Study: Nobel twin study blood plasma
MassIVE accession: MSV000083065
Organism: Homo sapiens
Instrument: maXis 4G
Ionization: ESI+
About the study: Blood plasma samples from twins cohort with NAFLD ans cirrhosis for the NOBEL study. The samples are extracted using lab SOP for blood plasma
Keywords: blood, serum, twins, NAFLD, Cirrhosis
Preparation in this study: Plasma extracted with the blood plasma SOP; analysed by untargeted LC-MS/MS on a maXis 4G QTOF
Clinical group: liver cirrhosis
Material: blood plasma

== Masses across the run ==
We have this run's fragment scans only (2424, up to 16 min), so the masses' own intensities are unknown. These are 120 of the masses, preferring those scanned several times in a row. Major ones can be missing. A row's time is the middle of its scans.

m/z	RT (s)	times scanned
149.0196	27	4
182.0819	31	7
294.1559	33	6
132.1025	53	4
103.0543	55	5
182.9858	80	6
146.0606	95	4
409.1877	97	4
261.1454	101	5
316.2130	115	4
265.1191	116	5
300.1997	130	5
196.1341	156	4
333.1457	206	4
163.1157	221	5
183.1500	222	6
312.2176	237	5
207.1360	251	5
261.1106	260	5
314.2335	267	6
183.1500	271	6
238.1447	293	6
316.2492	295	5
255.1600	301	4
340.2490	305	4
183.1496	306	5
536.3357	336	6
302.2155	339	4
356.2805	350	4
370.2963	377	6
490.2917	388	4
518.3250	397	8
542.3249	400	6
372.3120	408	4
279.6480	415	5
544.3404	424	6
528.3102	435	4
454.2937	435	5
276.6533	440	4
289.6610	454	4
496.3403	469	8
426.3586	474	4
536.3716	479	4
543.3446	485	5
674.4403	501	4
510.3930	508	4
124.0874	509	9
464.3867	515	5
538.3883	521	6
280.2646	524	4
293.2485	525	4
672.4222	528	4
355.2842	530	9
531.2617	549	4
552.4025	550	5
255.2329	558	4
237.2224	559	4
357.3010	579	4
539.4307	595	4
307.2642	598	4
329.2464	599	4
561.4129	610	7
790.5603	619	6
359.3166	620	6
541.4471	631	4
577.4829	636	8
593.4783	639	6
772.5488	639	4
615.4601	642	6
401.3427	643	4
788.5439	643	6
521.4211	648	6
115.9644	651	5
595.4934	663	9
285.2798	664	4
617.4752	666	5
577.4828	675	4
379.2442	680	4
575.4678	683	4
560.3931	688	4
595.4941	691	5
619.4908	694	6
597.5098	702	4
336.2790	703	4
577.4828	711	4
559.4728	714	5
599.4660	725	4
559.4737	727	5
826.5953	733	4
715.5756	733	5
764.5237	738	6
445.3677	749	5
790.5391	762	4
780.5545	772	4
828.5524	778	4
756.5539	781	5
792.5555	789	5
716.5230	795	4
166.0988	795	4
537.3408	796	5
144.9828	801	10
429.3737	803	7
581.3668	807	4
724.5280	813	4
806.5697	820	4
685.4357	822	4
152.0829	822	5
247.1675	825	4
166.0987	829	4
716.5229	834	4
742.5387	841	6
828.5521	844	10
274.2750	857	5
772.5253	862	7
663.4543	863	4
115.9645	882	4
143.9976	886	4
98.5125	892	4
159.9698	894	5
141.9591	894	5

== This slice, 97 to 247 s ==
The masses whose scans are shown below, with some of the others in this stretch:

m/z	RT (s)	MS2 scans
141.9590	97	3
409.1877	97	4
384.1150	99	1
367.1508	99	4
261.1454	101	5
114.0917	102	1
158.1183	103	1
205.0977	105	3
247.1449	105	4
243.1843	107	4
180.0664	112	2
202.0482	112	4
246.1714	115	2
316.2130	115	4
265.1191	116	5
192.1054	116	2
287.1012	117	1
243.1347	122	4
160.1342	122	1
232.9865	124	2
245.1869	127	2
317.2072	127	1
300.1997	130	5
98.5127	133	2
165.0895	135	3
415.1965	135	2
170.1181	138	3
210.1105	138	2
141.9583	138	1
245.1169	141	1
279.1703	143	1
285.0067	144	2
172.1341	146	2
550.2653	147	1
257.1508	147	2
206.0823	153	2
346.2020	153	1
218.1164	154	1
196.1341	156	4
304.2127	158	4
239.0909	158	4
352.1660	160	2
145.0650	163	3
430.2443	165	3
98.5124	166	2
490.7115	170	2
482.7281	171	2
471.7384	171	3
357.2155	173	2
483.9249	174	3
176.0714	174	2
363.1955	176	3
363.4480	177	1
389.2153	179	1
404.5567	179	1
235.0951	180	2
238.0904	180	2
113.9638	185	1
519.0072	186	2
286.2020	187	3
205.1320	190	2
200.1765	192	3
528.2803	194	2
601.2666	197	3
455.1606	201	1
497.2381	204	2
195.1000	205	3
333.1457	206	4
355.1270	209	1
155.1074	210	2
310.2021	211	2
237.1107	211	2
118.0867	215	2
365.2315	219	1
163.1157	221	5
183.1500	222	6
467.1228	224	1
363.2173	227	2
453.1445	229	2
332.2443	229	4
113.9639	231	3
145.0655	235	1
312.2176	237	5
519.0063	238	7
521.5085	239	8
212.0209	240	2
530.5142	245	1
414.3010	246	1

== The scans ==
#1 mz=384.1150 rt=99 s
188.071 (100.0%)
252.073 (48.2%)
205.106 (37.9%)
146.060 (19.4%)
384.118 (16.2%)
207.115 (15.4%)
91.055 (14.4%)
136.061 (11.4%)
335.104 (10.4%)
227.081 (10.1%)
Losses from the precursor: C5H8O4 to 252.073. [M+H]+ of C14H17N5O8; best candidate, uncertain: S-N6-succinyladenosine, O=C(O)CC(Nc1ncnc2c1ncn2C1OC(CO)C(O)C1O)C(=O)O. A better scan would help confirm this.
Chance of each structure for C14H17N5O8 [M+H]+:
S-N6-succinyladenosine, O=C(O)CC(Nc1ncnc2c1ncn2C1OC(CO)C(O)C1O)C(=O)O: 0.50
none of these: 0.50

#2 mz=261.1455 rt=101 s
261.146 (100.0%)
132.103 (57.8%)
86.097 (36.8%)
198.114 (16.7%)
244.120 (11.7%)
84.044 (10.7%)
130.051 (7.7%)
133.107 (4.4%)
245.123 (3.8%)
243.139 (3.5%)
[M+H]+, C11H20N2O5, CC(C)CC(N=C(O)CCC(N)C(=O)O)C(=O)O, gamma-Glutamylleucine [level 2] Regioisomers cannot be ruled out by MS2. Compound class: Organic acids and derivatives > Carboxylic acids and derivatives.

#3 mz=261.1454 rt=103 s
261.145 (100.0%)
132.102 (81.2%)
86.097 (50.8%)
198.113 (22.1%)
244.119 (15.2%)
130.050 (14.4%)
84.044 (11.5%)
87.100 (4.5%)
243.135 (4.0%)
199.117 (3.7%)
Level 3: C11H20N2O5 | [M+H]+ | gamma-Glutamylleucine or isomer | CC(C)CC(N=C(O)CCC(N)C(=O)O)C(=O)O. (Carboxylic acids and derivatives)

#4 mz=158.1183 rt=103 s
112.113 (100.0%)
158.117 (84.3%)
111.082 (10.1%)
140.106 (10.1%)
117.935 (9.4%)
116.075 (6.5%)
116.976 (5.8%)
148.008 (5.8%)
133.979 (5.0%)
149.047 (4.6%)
Composition C8H16NO2+; not identified further.

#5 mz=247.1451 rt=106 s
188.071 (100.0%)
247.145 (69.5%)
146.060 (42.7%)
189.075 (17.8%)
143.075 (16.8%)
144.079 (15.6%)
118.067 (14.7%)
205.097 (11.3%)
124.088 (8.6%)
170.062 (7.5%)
Composition C14H19N2O2+; not identified further.

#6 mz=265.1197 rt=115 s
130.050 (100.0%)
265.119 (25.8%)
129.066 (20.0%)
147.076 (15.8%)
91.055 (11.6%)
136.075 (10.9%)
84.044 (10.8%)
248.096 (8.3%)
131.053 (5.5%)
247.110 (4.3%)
Phenylacetylglutamine, C13H16N2O4, [M+H]+, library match (level 2). SMILES c1(CC(=O)NC(CCC(N)=O)C(=O)O)ccccc1. Compound class: Organic acids and derivatives > Carboxylic acids and derivatives.

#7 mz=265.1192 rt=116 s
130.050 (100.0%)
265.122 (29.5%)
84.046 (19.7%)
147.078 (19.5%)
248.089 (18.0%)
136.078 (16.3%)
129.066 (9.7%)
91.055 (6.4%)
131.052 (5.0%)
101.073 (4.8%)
Putatively Phenylacetylglutamine (C13H16N2O4, [M+H]+): NC(=O)CCC(NC(=O)Cc1ccccc1)C(=O)O. Class: Organic acids and derivatives / Carboxylic acids and derivatives.

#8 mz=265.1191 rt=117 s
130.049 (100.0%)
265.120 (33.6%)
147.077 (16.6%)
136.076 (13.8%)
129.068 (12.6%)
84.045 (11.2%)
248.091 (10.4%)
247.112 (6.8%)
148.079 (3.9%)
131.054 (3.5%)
Neutral formula C13H16N2O4 ([M+H]+); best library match Phenylacetylglutamine, SMILES NC(=O)CCC(NC(=O)Cc1ccccc1)C(=O)O. Belongs to Carboxylic acids and derivatives.

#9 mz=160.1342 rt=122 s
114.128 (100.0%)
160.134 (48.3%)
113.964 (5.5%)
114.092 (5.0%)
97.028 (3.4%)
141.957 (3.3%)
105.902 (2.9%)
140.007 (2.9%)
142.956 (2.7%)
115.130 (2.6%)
Composition C8H18NO2+; not identified further. Class: Carboxylic acids and derivatives.

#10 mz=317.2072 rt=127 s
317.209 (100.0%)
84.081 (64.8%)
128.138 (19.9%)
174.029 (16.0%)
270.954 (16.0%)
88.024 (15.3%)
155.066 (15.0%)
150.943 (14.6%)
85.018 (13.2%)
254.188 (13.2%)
Best ion formula, uncertain: C15H29N2O5+. A better scan would help confirm this.

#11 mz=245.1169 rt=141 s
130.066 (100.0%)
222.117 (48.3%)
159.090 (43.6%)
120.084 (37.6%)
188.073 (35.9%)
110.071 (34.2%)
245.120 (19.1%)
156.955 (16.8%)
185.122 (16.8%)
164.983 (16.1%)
Small ions: 110.071 C5H8N3+. Commonly read as 110.071 (histidine immonium), though other structures fit. Formula: undetermined. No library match.

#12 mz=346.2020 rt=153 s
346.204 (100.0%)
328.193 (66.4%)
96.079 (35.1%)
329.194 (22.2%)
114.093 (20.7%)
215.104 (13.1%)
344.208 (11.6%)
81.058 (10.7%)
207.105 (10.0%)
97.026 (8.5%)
Losses from the precursor: H2O to 328.193. Composition C20H28NO4+; not identified further.

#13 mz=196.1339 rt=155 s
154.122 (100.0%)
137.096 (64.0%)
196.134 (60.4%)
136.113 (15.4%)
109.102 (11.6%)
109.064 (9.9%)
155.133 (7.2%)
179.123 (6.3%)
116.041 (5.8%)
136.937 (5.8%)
Composition C11H18NO2+; not identified further.

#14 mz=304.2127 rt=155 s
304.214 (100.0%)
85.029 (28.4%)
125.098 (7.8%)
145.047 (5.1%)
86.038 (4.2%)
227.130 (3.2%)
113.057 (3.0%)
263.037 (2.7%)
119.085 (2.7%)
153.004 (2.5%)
Level 3: CAR 8:0;O | C15H29NO5 | [M+H]+.

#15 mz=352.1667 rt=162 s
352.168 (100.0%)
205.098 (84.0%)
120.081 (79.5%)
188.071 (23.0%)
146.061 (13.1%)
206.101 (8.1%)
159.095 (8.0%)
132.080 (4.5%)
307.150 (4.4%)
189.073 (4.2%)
[M+H]+ of C20H21N3O3: H-phe-trp-oh, NC(Cc1ccccc1)C(=O)NC(Cc1c[nH]c2ccccc12)C(=O)O, or an isomer much like it. Class: Carboxylic acids and derivatives.
Chance of each structure for C20H21N3O3 [M+H]+:
H-phe-trp-oh, NC(Cc1ccccc1)C(=O)NC(Cc1c[nH]c2ccccc12)C(=O)O: 0.47
none of these: 0.53

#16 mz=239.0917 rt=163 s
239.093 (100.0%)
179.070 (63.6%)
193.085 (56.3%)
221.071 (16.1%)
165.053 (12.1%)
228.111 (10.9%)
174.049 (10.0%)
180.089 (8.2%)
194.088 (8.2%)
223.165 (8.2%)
Composition C12H15O5+; not identified further.

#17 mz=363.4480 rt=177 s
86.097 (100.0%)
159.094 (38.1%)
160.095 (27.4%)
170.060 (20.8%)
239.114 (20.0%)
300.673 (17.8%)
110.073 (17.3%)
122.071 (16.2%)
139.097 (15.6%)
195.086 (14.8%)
Small ions: 122.071 C6H8N3+, 86.097 C5H12N+. Commonly read as 86.097 (leucine or isoleucine immonium), though other structures fit. Formula: undetermined. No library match.

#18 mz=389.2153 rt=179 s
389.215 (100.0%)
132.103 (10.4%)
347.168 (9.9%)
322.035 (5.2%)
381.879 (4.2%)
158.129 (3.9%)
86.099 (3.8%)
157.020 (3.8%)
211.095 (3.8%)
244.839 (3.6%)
Losses from the precursor: C3H6 to 347.168. Small ions: 158.129 C7H16N3O+, 132.103 C6H14NO2+. Formula: undetermined. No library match.

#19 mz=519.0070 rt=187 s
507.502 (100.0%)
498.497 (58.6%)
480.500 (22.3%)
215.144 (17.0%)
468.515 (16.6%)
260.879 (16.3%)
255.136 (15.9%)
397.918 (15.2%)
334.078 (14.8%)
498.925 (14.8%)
Formula: undetermined. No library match.

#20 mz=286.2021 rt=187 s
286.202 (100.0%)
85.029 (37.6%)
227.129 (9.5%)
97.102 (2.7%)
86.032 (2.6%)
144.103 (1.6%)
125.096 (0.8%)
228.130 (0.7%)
Composition C15H28NO4+; not identified further. Class: Fatty Acyls.

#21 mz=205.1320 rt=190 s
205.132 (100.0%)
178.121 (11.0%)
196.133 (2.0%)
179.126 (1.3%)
Composition C10H18N2NaO+; not identified further.

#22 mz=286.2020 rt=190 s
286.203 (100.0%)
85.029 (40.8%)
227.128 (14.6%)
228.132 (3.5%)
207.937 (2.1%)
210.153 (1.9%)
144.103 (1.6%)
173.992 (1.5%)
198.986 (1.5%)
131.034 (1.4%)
Lipid: CAR 8:1 (C15H27NO4, [M+H]+).

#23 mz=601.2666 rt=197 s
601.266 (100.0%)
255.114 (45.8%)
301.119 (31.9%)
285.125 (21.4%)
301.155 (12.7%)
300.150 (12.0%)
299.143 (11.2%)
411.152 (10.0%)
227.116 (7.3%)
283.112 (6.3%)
Ion C33H37N4O7+, likely [M+H]+ of C33H36N4O7; structure open. Class: Tetrapyrroles and derivatives.

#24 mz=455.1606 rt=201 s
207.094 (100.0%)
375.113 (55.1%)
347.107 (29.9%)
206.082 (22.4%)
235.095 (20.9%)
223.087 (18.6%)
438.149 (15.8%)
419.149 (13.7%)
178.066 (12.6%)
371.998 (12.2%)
Best ion formula, uncertain: C22H24ClN6O3+.
Chance of each structure for C22H23ClN6O3 [M+H]+:
CC(O)C(O)Cc1nc(Cl)c(CO)n1Cc1ccc(-c2ccccc2-c2nn[nH]n2)cc1 (in silico): 0.05
CC(O)CC(O)c1nc(Cl)c(CO)n1Cc1ccc(-c2ccccc2-c2nn[nH]n2)cc1 (in silico): 0.03
OCCCC(O)c1nc(Cl)c(CO)n1Cc1ccc(-c2ccccc2-c2nn[nH]n2)cc1 (in silico): 0.03
none of these: 0.89

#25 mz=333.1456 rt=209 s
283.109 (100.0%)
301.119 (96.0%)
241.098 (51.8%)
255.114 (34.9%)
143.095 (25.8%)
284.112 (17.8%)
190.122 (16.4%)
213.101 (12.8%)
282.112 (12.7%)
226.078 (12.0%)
Ion C17H21N2O5+, likely [M+H]+ of C17H20N2O5; structure open.

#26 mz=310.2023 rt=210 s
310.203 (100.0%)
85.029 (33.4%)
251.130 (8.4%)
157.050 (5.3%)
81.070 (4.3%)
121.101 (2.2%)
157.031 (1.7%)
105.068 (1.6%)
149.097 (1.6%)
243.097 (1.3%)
Level 3: CAR 10:3 | C17H27NO4 | [M+H]+.

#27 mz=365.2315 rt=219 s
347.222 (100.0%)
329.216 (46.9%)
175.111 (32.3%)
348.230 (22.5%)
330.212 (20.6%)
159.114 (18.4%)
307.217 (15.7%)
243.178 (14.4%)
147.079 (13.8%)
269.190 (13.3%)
Losses from the precursor: H2O to 347.222. Composition C21H33O5+; not identified further. A better scan would help confirm this.

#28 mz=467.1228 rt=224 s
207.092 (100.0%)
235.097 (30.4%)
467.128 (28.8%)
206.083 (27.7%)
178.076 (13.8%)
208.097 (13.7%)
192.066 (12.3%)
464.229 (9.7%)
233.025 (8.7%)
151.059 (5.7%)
Best ion formula, uncertain: C22H20ClN6O4+.
Chance of each structure for C22H19ClN6O4 [M+H]+:
O=Cc1c(Cl)nc(C(O)CCC(=O)O)n1Cc1ccc(-c2ccccc2-c2nn[nH]n2)cc1 (in silico): 0.20
none of these: 0.80

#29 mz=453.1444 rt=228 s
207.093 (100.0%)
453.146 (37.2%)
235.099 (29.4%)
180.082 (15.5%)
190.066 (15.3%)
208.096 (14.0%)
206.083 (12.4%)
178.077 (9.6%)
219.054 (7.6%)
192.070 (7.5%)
Ion C22H22ClN6O3+, likely [M+H]+ of C22H21ClN6O3; structure open.
Chance of each structure for C22H21ClN6O3 [M+H]+:
CC(O)CCc1nc(Cl)c(C(=O)O)n1Cc1ccc(-c2ccccc2-c2nn[nH]n2)cc1 (in silico): 0.09
CCCC(O)c1nc(Cl)c(C(=O)O)n1Cc1ccc(-c2ccccc2-c2nn[nH]n2)cc1 (in silico): 0.03
none of these: 0.88

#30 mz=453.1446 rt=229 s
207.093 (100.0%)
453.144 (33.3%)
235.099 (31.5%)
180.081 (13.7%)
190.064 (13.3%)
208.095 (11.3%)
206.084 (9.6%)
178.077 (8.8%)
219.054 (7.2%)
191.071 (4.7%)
Composition C22H22ClN6O3+; not identified further.

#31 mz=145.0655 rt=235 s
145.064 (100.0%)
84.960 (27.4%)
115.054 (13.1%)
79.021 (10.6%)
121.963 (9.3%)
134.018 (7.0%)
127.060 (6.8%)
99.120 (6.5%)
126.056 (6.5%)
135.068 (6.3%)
Losses from the precursor: CH2O to 115.054. Small ions: 115.054 C9H7+. Formula: undetermined. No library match.

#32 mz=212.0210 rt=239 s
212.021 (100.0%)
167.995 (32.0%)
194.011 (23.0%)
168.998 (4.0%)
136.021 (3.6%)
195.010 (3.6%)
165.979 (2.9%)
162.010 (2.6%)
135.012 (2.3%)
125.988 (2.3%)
Losses from the precursor: H2O to 194.011. Composition C9H10NOS2+; not identified further. A better scan would help confirm this.

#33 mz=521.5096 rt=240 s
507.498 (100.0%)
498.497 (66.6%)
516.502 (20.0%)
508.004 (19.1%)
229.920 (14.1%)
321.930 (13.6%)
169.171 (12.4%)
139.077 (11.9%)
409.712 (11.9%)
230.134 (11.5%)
Small ions: 169.171 C10H21N2+, 139.077 C8H11O2+. Formula: undetermined. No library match.

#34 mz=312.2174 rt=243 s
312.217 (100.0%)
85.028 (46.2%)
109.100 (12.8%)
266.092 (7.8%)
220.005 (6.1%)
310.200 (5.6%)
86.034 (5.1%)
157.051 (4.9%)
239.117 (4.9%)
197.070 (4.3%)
Best ion formula, uncertain: C17H30NO4+. Class: Fatty Acyls.

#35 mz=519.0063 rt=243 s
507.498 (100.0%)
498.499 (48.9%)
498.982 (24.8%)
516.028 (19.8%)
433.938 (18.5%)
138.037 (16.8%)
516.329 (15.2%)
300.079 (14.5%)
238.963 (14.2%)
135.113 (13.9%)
Small ions: 135.113 C5H15N2O2+. Formula: undetermined. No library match.

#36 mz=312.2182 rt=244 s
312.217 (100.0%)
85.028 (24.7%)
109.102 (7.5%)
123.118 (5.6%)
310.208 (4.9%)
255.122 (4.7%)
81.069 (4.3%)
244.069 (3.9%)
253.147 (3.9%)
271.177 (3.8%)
Composition C17H30NO4+; not identified further.

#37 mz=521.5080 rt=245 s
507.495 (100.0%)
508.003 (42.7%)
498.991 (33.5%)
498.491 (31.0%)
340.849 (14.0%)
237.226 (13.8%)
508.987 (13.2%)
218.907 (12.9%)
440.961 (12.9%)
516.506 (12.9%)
Formula: undetermined. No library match.

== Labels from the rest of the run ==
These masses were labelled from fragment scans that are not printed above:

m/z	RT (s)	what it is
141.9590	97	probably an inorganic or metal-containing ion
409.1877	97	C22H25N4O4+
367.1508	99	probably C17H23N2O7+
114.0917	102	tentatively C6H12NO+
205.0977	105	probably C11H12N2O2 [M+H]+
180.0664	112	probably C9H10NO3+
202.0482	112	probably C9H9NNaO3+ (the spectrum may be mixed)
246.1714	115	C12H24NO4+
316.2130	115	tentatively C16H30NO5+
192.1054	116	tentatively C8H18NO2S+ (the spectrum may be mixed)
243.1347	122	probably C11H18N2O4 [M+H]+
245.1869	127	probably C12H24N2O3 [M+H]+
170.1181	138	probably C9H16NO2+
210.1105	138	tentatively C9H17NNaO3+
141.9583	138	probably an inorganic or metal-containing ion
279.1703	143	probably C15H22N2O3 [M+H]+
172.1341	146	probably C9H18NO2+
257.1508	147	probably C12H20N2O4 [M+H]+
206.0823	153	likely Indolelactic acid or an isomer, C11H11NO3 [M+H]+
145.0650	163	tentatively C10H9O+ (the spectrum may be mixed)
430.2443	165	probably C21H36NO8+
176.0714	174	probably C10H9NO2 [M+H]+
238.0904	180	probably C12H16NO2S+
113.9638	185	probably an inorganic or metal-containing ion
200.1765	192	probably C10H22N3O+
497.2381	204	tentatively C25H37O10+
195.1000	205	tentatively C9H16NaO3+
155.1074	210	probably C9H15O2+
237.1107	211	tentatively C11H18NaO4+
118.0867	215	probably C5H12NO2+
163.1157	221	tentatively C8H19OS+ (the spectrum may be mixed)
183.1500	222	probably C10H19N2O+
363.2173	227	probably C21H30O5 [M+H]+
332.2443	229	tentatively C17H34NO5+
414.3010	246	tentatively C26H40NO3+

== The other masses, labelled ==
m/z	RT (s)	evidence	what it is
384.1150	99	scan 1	tentatively S-N6-succinyladenosine, C14H17N5O8 [M+H]+
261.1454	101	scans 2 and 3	putatively gamma-Glutamylleucine or an isomer, C11H20N2O5 [M+H]+
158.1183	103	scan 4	C8H16NO2+
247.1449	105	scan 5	C14H19N2O2+
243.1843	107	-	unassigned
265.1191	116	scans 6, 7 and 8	putatively Phenylacetylglutamine, C13H16N2O4 [M+H]+
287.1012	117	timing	probably [M+Na]+ of the molecule that gives 265.1191 (putatively Phenylacetylglutamine)
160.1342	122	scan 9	C8H18NO2+
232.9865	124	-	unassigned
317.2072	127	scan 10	tentatively C15H29N2O5+
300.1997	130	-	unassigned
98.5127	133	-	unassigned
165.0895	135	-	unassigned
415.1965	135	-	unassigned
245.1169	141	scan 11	unassigned
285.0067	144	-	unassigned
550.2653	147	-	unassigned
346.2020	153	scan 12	probably C20H28NO4+
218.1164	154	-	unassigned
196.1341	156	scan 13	C11H18NO2+
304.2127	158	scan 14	CAR 8:0;O, C15H29NO5 [M+H]+
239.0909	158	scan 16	C12H15O5+
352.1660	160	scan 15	H-phe-trp-oh or an isomer, C20H21N3O3 [M+H]+
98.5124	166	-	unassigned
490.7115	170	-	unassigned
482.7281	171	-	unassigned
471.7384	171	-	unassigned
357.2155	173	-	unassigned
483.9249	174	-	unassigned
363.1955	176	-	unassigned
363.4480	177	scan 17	unassigned
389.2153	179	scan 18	unassigned
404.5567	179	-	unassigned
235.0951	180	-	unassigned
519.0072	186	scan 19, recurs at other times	unassigned (perhaps background, or a peak's tail)
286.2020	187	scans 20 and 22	CAR 8:1, C15H27NO4 [M+H]+
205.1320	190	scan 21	C10H18N2NaO+
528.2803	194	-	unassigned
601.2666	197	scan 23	probably C33H36N4O7 [M+H]+
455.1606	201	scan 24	tentatively C22H24ClN6O3+
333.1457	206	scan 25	probably C17H20N2O5 [M+H]+
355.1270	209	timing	probably [M+Na]+ of the molecule that gives 333.1457 (C17H20N2O5)
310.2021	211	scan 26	CAR 10:3, C17H27NO4 [M+H]+
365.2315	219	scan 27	probably C21H33O5+
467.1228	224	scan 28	tentatively C22H20ClN6O4+
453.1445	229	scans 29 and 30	probably C22H21ClN6O3 [M+H]+
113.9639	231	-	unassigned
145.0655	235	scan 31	unassigned
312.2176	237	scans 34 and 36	tentatively C17H30NO4+
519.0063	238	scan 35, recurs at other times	unassigned (perhaps background, or a peak's tail)
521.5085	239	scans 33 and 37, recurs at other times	unassigned (perhaps background, or a peak's tail)
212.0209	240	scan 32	probably C9H10NOS2+
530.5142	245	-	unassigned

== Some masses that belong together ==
- At 116 s, 2 masses probably come from one molecule, putatively Phenylacetylglutamine (C13H16N2O4): 265.1191 [M+H]+ and 287.1012 [M+Na]+.
- At 206 s, 2 masses probably come from one molecule, C17H20N2O5: 333.1457 [M+H]+ and 355.1270 [M+Na]+.